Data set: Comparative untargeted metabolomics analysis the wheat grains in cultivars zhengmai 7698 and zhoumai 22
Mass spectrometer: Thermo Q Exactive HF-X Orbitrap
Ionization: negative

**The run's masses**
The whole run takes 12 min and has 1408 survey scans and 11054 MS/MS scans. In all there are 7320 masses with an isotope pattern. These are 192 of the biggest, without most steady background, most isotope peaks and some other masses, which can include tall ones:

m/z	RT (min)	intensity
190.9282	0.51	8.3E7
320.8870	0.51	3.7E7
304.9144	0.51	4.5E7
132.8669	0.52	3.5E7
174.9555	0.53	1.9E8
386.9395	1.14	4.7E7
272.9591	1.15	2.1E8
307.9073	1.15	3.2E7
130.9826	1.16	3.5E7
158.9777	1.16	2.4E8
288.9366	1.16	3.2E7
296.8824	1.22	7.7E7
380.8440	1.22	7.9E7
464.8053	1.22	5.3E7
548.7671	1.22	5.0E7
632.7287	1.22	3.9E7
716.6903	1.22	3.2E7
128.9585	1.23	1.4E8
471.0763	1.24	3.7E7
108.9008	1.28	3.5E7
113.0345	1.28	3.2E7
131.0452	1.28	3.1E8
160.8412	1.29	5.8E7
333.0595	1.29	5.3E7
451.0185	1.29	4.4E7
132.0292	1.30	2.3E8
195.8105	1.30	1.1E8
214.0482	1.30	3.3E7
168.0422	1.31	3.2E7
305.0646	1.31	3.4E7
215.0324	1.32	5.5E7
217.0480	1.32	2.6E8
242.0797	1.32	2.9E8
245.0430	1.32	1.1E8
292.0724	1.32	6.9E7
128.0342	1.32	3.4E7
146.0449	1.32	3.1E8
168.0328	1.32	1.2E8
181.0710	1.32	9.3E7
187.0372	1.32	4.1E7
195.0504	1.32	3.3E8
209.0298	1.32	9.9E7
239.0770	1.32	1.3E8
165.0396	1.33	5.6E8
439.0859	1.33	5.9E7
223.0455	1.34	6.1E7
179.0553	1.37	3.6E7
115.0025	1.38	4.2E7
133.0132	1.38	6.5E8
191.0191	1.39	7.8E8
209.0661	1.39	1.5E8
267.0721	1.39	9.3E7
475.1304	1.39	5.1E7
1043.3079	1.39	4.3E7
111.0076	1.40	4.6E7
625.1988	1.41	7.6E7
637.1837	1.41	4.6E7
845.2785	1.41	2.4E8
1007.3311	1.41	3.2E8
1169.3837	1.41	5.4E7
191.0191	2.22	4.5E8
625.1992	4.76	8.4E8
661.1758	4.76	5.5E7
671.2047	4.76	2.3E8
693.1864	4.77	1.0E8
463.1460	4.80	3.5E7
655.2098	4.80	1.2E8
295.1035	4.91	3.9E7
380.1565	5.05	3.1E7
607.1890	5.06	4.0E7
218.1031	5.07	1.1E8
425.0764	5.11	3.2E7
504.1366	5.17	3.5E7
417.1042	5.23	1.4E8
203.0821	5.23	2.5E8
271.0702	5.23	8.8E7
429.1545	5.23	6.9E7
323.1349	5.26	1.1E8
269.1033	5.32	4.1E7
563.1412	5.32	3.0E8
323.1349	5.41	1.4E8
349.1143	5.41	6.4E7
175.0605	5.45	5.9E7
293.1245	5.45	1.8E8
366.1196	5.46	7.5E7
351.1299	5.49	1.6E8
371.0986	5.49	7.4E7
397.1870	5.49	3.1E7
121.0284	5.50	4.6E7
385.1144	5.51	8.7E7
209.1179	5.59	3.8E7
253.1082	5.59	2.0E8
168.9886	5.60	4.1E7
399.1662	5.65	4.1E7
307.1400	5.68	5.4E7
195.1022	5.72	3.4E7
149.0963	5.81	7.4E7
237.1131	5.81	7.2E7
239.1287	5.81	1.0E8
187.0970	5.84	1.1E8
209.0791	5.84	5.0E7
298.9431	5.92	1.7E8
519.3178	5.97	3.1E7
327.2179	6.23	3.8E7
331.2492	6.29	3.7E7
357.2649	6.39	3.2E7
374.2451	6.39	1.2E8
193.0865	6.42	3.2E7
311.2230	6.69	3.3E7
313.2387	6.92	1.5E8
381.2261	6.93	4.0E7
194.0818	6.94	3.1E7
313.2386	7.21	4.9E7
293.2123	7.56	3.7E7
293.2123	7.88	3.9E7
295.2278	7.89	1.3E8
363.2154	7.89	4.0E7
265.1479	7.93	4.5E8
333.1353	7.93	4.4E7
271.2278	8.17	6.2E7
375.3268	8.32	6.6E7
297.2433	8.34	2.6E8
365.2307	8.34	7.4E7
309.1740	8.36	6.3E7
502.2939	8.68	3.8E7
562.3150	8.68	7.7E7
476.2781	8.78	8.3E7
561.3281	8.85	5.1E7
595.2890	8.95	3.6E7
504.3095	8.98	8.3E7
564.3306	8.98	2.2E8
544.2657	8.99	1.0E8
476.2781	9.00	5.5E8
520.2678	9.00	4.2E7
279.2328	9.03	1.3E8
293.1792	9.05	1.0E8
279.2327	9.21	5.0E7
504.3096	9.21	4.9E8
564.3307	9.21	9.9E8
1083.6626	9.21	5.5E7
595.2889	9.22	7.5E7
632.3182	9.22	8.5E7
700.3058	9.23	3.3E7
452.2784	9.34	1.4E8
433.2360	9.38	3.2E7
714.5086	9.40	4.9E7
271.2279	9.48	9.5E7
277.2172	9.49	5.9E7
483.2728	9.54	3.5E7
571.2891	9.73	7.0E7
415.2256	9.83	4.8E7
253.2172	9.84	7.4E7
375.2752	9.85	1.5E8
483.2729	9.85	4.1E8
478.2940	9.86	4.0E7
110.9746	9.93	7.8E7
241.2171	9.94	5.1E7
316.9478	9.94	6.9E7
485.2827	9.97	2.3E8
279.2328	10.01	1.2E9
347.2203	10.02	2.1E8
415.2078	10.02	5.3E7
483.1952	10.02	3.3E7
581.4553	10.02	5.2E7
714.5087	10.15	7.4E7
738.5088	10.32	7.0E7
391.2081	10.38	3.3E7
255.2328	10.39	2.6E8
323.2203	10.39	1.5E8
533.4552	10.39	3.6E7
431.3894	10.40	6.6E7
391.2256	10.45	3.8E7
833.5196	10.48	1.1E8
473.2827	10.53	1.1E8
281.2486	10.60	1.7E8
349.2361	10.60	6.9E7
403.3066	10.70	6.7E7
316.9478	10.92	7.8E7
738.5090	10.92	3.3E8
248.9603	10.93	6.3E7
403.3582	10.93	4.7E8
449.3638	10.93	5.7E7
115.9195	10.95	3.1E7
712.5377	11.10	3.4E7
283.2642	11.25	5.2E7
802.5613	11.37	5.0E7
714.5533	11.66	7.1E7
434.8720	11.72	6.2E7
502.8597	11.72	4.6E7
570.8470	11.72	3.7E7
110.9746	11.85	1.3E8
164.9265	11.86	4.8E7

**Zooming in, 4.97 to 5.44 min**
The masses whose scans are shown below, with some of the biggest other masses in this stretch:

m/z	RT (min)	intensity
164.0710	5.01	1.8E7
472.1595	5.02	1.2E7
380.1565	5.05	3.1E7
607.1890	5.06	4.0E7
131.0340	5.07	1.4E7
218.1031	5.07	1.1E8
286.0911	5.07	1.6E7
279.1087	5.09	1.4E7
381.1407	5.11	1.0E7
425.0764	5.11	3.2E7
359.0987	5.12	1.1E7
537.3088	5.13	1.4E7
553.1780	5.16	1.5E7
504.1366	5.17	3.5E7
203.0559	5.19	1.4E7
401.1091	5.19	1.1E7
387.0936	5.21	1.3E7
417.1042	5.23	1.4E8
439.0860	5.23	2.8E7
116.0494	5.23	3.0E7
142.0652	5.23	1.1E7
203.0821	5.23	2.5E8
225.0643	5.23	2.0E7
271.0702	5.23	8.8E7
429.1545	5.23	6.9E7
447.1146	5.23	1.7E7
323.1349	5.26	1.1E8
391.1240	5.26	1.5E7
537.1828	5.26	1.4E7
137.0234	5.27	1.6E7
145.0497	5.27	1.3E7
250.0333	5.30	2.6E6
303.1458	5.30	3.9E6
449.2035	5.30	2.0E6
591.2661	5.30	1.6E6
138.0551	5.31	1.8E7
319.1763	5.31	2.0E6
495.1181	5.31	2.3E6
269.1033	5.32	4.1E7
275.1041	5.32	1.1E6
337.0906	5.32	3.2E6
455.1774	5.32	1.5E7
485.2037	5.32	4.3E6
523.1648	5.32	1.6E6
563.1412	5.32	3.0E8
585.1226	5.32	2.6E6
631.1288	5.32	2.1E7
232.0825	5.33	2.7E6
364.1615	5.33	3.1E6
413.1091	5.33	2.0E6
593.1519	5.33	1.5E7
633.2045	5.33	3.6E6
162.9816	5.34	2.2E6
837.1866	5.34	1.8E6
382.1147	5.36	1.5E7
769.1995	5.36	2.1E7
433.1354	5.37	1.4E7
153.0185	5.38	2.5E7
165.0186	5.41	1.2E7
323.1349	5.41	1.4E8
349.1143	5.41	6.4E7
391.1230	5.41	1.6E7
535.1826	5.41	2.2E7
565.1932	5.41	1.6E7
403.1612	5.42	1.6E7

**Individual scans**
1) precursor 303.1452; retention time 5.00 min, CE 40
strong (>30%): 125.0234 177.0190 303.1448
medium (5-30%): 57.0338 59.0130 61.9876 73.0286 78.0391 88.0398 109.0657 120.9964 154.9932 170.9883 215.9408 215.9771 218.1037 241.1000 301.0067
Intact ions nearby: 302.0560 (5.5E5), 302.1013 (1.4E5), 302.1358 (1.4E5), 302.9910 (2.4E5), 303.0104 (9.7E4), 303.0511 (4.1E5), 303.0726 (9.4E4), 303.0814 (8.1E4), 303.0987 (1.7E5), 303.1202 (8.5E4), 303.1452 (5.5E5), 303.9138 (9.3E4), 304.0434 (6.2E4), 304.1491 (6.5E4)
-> Not annotated. The spectrum may be mixed.

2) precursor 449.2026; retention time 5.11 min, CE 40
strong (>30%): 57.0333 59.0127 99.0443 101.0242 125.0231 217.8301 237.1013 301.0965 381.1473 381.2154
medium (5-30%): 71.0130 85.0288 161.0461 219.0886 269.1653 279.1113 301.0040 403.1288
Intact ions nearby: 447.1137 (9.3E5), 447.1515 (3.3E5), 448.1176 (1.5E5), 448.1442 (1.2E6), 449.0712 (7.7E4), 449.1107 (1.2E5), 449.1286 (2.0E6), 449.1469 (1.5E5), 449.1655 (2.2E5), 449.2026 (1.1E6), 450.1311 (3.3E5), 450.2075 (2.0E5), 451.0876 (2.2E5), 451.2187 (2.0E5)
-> Ion C20H33O11-, likely [M-H]- of C20H34O11; structure open. The spectrum may be mixed.

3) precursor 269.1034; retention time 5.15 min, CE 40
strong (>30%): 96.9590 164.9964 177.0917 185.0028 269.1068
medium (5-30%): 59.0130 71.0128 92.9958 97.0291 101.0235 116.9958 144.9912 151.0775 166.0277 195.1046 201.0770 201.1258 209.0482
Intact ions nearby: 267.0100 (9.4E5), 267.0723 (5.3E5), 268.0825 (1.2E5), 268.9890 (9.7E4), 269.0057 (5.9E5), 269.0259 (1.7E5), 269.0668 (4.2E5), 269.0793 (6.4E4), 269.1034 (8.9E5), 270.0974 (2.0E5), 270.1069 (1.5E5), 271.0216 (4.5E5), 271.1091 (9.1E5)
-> Unknown. The spectrum may be mixed.

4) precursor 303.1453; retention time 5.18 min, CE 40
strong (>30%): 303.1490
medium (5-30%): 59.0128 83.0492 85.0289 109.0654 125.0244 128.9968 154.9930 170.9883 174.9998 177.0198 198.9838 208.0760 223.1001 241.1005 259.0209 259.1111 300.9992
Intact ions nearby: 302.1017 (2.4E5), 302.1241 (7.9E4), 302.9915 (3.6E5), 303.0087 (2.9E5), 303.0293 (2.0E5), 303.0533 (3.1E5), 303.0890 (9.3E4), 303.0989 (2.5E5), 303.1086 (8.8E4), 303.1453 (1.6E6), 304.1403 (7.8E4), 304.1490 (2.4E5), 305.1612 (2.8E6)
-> No annotation. The spectrum may be mixed.

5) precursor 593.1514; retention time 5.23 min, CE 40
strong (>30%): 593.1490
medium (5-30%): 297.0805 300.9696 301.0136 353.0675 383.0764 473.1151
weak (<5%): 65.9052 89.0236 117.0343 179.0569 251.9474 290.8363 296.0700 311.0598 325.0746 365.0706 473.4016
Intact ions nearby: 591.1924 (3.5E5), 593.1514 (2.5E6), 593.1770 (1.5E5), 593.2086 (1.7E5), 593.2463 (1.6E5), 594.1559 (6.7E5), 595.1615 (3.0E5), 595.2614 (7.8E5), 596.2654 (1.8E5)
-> Ion formula C27H29O15-; adduct and structure open.

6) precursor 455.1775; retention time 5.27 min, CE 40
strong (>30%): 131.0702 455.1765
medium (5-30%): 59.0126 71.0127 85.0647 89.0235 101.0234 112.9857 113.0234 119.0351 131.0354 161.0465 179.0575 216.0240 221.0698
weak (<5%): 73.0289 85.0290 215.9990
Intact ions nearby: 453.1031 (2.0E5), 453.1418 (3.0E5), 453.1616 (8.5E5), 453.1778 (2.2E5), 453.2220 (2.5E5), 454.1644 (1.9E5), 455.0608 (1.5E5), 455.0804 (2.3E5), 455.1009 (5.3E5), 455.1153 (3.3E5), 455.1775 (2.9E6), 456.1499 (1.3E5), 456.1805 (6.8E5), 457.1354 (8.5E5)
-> Ion formula C18H31O13-; adduct and structure open. (p = 0.98).
Assigned peaks: 59.0126 C2H3O2-; 71.0127 C3H3O2-; 73.0289 C3H5O2-; 85.0290 C4H5O2-; 85.0647 C5H9O-; 89.0235 C3H5O3-; 101.0234 C4H5O3-; 113.0234 C5H5O3-; 119.0351 C4H7O4-; 131.0702 C6H11O3-; 455.1765 C18H31O13- precursor

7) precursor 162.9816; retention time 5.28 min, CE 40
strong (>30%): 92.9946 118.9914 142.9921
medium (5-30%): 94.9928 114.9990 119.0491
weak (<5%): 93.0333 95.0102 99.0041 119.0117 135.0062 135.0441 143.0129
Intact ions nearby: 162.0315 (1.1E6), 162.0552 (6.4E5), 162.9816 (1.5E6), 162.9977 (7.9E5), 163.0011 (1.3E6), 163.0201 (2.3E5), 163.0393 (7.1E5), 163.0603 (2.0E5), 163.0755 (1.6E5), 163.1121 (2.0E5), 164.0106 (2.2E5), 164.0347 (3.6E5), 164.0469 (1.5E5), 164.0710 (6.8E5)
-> Ion formula probably C3F5O2-. This spectrum alone may not be enough to confirm it. (p = 0.60) The spectrum may be mixed.
Structure candidates for C3HF5O2 [M-H]-, most likely first: 43% PFPrA, O=C(O)C(F)(F)C(F)(F)F; 57% something else
Assigned peaks: 92.9946 C3F3-; 118.9914 C2F5-

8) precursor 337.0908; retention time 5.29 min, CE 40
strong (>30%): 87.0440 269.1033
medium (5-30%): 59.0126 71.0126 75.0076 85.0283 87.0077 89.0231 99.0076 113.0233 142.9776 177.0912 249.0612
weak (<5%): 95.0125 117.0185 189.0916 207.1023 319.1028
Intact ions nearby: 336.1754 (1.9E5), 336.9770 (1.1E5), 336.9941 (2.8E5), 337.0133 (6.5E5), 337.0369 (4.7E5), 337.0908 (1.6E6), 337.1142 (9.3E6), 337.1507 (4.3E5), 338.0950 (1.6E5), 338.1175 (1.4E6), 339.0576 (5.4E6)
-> Ion C14H18NaO8-, likely [M-H+HCOONa]- of C13H18O6; structure open. This ion alone may not settle the call. (p = 0.90) The spectrum may be mixed.
Assigned peaks: 59.0126 C2H3O2-; 71.0126 C3H3O2-; 75.0076 C2H3O3-; 85.0283 C4H5O2-; 87.0077 C3H3O3-; 87.0440 C4H7O2-; 89.0231 C3H5O3-; 95.0125 C5H3O2-; 99.0076 C4H3O3-; 113.0233 C5H5O3-; 117.0185 C4H5O4-; 177.0912 C11H13O2-

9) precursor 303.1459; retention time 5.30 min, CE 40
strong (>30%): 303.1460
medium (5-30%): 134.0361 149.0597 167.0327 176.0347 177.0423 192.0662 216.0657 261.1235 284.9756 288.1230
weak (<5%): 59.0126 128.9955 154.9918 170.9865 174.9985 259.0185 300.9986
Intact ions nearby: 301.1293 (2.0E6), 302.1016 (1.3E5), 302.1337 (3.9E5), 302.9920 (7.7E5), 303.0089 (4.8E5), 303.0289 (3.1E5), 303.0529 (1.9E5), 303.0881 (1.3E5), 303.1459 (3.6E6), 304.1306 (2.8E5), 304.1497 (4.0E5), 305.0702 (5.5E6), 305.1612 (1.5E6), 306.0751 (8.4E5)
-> No confident match or formula.

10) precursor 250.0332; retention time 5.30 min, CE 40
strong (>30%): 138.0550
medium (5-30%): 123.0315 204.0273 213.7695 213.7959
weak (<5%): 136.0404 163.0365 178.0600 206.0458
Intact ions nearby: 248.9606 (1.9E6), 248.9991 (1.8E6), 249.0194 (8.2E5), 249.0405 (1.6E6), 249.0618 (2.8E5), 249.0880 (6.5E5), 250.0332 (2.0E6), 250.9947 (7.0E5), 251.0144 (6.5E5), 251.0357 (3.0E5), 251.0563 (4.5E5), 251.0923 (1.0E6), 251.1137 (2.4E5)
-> Losses from the precursor: CH2O2 to 204.0273.

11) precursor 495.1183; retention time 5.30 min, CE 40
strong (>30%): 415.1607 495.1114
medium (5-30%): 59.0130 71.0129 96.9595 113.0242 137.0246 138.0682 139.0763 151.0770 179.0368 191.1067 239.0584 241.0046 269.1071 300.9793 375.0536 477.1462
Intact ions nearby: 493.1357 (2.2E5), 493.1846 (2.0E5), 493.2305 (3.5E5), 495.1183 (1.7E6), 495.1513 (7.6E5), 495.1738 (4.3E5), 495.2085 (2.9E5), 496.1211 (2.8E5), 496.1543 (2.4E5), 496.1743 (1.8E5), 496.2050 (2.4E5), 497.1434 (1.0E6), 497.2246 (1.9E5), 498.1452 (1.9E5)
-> Unknown.

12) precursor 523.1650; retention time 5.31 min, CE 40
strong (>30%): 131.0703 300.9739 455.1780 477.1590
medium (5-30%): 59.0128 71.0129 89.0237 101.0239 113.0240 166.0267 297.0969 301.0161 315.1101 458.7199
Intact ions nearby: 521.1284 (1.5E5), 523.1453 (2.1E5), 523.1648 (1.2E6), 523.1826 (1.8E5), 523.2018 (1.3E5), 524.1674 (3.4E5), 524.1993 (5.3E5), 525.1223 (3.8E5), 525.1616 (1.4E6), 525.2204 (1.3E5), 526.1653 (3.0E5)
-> Not annotated.

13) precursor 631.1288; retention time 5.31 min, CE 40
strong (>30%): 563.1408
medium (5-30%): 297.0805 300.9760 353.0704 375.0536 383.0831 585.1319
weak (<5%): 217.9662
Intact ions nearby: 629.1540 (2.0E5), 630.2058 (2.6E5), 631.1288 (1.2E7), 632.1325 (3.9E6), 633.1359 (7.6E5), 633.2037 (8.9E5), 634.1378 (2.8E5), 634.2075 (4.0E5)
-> Ion formula C27H28NaO16-; adduct and structure open. This ion alone may not settle the call.

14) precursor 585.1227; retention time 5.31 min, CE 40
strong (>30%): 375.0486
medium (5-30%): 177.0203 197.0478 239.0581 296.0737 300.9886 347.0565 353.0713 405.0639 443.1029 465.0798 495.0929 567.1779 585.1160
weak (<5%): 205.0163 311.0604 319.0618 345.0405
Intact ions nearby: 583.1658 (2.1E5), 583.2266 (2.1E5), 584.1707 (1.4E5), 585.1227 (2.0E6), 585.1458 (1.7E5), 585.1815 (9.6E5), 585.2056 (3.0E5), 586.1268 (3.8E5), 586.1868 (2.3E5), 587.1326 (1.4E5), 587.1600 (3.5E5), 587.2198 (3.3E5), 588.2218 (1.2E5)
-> Ion formula C26H26NaO14-; adduct and structure open. This ion alone may not settle the call.

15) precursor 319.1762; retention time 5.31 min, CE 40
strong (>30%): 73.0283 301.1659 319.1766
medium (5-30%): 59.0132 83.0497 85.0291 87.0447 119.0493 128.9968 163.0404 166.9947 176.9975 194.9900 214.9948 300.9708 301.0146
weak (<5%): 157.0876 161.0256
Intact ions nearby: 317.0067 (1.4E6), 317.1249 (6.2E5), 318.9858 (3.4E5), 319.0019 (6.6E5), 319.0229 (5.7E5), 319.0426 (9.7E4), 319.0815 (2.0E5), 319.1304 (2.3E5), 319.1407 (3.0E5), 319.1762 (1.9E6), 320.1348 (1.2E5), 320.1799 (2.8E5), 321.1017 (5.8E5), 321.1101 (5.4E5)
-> No confident match or formula. The spectrum may be mixed.

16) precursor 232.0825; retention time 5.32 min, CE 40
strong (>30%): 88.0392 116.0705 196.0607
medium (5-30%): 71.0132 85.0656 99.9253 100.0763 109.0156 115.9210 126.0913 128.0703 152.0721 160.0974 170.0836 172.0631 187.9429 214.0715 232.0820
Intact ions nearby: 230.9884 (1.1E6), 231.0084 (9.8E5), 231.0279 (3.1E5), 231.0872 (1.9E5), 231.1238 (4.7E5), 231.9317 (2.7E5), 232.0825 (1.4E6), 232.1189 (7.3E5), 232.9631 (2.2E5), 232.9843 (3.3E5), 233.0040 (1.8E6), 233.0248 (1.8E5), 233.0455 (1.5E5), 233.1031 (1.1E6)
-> Ion formula C9H14NO6-; adduct and structure open. (p = 1.00).
Assigned peaks: 71.0132 C3H3O2-; 85.0656 C5H9O-; 88.0392 C3H6NO2-; 100.0763 C5H10NO-; 109.0156 C5H3NO2-•; 116.0705 C5H10NO2-; 126.0913 C7H12NO-; 128.0703 C6H10NO2-; 160.0974 C7H14NO3-; 196.0607 C9H10NO4-; 214.0715 C9H12NO5-; 232.0820 C9H14NO6- precursor

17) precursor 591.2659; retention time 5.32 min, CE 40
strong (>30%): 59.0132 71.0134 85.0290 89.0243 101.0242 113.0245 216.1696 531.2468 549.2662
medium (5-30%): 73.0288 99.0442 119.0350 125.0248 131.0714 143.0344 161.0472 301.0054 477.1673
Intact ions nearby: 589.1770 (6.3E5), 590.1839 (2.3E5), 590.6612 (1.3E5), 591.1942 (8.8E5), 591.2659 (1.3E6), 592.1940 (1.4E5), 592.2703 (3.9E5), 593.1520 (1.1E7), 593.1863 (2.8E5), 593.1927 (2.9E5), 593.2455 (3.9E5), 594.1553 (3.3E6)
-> Unknown.

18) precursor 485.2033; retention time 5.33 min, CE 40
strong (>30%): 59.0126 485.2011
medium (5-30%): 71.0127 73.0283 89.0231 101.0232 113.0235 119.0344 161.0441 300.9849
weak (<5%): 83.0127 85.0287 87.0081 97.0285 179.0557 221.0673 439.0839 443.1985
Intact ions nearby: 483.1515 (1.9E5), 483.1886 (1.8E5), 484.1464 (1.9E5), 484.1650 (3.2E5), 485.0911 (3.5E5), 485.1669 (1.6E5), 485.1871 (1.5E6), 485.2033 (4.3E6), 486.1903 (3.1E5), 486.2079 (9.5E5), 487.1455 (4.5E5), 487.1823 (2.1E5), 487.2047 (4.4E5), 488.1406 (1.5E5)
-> Ion C23H33O11-, likely [M-H]- of C23H34O11; structure open. (p = 0.75).
Assigned peaks: 59.0126 C2H3O2-; 71.0127 C3H3O2-; 73.0283 C3H5O2-; 83.0127 C4H3O2-; 85.0287 C4H5O2-; 87.0081 C3H3O3-; 89.0231 C3H5O3-; 97.0285 C5H5O2-; 101.0232 C4H5O3-; 113.0235 C5H5O3-; 119.0344 C4H7O4-; 161.0441 C6H9O5-; 179.0557 C6H11O6-; 485.2011 C23H33O11- precursor

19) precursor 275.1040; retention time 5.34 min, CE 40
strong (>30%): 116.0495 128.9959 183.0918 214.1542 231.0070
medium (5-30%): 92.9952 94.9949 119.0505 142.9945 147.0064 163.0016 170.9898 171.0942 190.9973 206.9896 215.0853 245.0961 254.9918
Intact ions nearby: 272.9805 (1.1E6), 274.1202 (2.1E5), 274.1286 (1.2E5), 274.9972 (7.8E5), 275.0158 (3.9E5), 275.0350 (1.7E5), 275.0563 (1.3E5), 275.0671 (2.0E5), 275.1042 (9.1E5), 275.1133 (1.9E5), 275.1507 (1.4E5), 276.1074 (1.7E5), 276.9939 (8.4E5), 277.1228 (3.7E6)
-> No annotation. The spectrum may be mixed.

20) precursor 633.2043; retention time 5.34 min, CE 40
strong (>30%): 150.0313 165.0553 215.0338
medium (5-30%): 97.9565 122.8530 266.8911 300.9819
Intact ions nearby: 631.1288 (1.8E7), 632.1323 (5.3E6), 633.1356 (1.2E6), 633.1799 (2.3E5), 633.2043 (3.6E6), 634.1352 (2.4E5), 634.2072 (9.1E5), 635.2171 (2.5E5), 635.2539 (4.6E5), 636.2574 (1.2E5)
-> Ion formula probably C25H36F3O15-. This ion alone may not settle the call. (p = 0.70).
Assigned peaks: 150.0313 C8H6O3-•

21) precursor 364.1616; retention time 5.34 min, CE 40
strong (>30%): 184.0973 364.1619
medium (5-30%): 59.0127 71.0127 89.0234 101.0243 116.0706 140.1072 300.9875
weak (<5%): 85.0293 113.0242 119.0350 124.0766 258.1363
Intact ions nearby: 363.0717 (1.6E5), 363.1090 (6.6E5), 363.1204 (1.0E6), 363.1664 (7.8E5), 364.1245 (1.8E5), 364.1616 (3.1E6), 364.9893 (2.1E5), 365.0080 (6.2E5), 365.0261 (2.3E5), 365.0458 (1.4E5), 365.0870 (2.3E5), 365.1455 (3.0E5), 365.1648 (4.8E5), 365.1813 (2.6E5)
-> Losses from the precursor: C6H12O6 to 184.0973.

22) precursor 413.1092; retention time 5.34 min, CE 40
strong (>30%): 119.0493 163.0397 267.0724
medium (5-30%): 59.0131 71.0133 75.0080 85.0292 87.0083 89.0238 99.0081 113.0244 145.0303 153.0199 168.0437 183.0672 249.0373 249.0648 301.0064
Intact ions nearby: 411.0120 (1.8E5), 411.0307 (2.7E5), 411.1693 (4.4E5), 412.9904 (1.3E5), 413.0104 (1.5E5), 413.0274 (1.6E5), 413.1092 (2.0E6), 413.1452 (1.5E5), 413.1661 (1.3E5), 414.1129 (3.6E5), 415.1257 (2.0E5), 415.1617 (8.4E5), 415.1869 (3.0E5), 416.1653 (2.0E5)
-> No annotation.

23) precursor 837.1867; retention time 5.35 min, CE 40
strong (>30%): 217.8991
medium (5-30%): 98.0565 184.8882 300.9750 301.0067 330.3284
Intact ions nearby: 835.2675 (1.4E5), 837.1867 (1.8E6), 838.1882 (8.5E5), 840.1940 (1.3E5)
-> Ion formula probably C38H38NaO20-. This ion alone may not settle the call. Some main peaks are unassigned, so the spectrum may be mixed.

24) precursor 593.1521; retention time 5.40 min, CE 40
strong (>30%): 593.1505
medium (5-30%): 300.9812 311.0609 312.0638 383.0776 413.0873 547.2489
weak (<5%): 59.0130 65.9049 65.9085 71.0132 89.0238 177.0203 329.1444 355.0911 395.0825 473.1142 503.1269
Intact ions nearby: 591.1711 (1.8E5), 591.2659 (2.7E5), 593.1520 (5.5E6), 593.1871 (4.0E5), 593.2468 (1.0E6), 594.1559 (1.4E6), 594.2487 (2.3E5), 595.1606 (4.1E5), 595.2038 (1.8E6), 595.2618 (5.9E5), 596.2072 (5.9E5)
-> Ion C27H29O15-, likely [M-H]- of C27H30O15; structure open.

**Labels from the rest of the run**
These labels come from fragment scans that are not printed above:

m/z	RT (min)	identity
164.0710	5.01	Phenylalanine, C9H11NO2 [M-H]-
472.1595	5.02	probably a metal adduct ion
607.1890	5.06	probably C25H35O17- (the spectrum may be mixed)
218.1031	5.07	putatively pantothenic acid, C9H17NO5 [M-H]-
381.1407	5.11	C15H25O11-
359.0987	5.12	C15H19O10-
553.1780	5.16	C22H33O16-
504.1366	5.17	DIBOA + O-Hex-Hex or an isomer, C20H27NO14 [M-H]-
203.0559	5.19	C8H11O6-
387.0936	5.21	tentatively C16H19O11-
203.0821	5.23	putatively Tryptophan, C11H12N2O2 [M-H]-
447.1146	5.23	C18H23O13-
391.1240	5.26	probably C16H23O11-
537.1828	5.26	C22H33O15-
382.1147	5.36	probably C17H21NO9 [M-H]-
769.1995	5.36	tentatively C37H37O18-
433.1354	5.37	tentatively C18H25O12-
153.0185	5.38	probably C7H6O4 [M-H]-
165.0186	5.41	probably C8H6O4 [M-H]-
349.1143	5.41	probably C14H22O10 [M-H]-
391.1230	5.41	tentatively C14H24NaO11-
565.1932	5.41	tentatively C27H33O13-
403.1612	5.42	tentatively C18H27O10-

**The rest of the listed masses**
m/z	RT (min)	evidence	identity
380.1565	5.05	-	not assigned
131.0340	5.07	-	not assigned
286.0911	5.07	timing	probably [M-H+HCOONa]- of the molecule that gives 218.1031 (putatively pantothenic acid)
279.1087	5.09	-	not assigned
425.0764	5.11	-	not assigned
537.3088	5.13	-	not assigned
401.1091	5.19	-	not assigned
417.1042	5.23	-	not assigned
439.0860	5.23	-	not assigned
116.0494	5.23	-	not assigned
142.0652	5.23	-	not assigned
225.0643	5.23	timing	probably [M+Na-2H]- of the molecule that gives 203.0821 (putatively Tryptophan)
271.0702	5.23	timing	probably [M-H+HCOONa]- of the molecule that gives 203.0821 (putatively Tryptophan)
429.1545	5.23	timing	probably [2M+Na-2H]- of the molecule that gives 203.0821 (putatively Tryptophan)
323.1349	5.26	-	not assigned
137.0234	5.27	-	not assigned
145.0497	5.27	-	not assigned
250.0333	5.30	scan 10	not assigned
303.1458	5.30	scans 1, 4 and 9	not assigned
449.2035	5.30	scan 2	probably C20H34O11 [M-H]- (the spectrum may be mixed)
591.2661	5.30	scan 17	not assigned
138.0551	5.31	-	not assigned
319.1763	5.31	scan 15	not assigned
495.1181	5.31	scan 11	not assigned
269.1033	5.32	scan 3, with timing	probably [M-H]- of the molecule that gives 337.0906 (C13H18O6)
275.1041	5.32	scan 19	not assigned
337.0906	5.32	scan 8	probably C13H18O6 [M-H+HCOONa]- (the spectrum may be mixed)
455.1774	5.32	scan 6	C18H31O13-
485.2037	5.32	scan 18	probably C23H34O11 [M-H]-
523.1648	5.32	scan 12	not assigned
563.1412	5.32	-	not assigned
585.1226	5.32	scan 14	probably C26H26NaO14-
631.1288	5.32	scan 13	probably C27H28NaO16-
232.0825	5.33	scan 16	C9H14NO6-
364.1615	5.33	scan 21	not assigned
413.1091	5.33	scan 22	not assigned
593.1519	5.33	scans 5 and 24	probably C27H30O15 [M-H]-
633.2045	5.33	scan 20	tentatively C25H36F3O15-
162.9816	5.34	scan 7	tentatively C3F5O2- (the spectrum may be mixed)
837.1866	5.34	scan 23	tentatively C38H38NaO20- (the spectrum may be mixed)
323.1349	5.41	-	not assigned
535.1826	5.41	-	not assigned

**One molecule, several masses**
- At 5.07 min, 2 masses probably come from one molecule, putatively pantothenic acid (C9H17NO5): 218.1031 [M-H]- and 286.0911 [M-H+HCOONa]-.
- At 5.23 min, 4 masses probably come from one molecule, putatively Tryptophan (C11H12N2O2): 203.0821 [M-H]-, 225.0643 [M+Na-2H]-, 271.0702 [M-H+HCOONa]- and 429.1545 [2M+Na-2H]-.
- At 5.32 min, 2 masses probably come from one molecule, C13H18O6: 337.0906 [M-H+HCOONa]- and 269.1033 [M-H]-.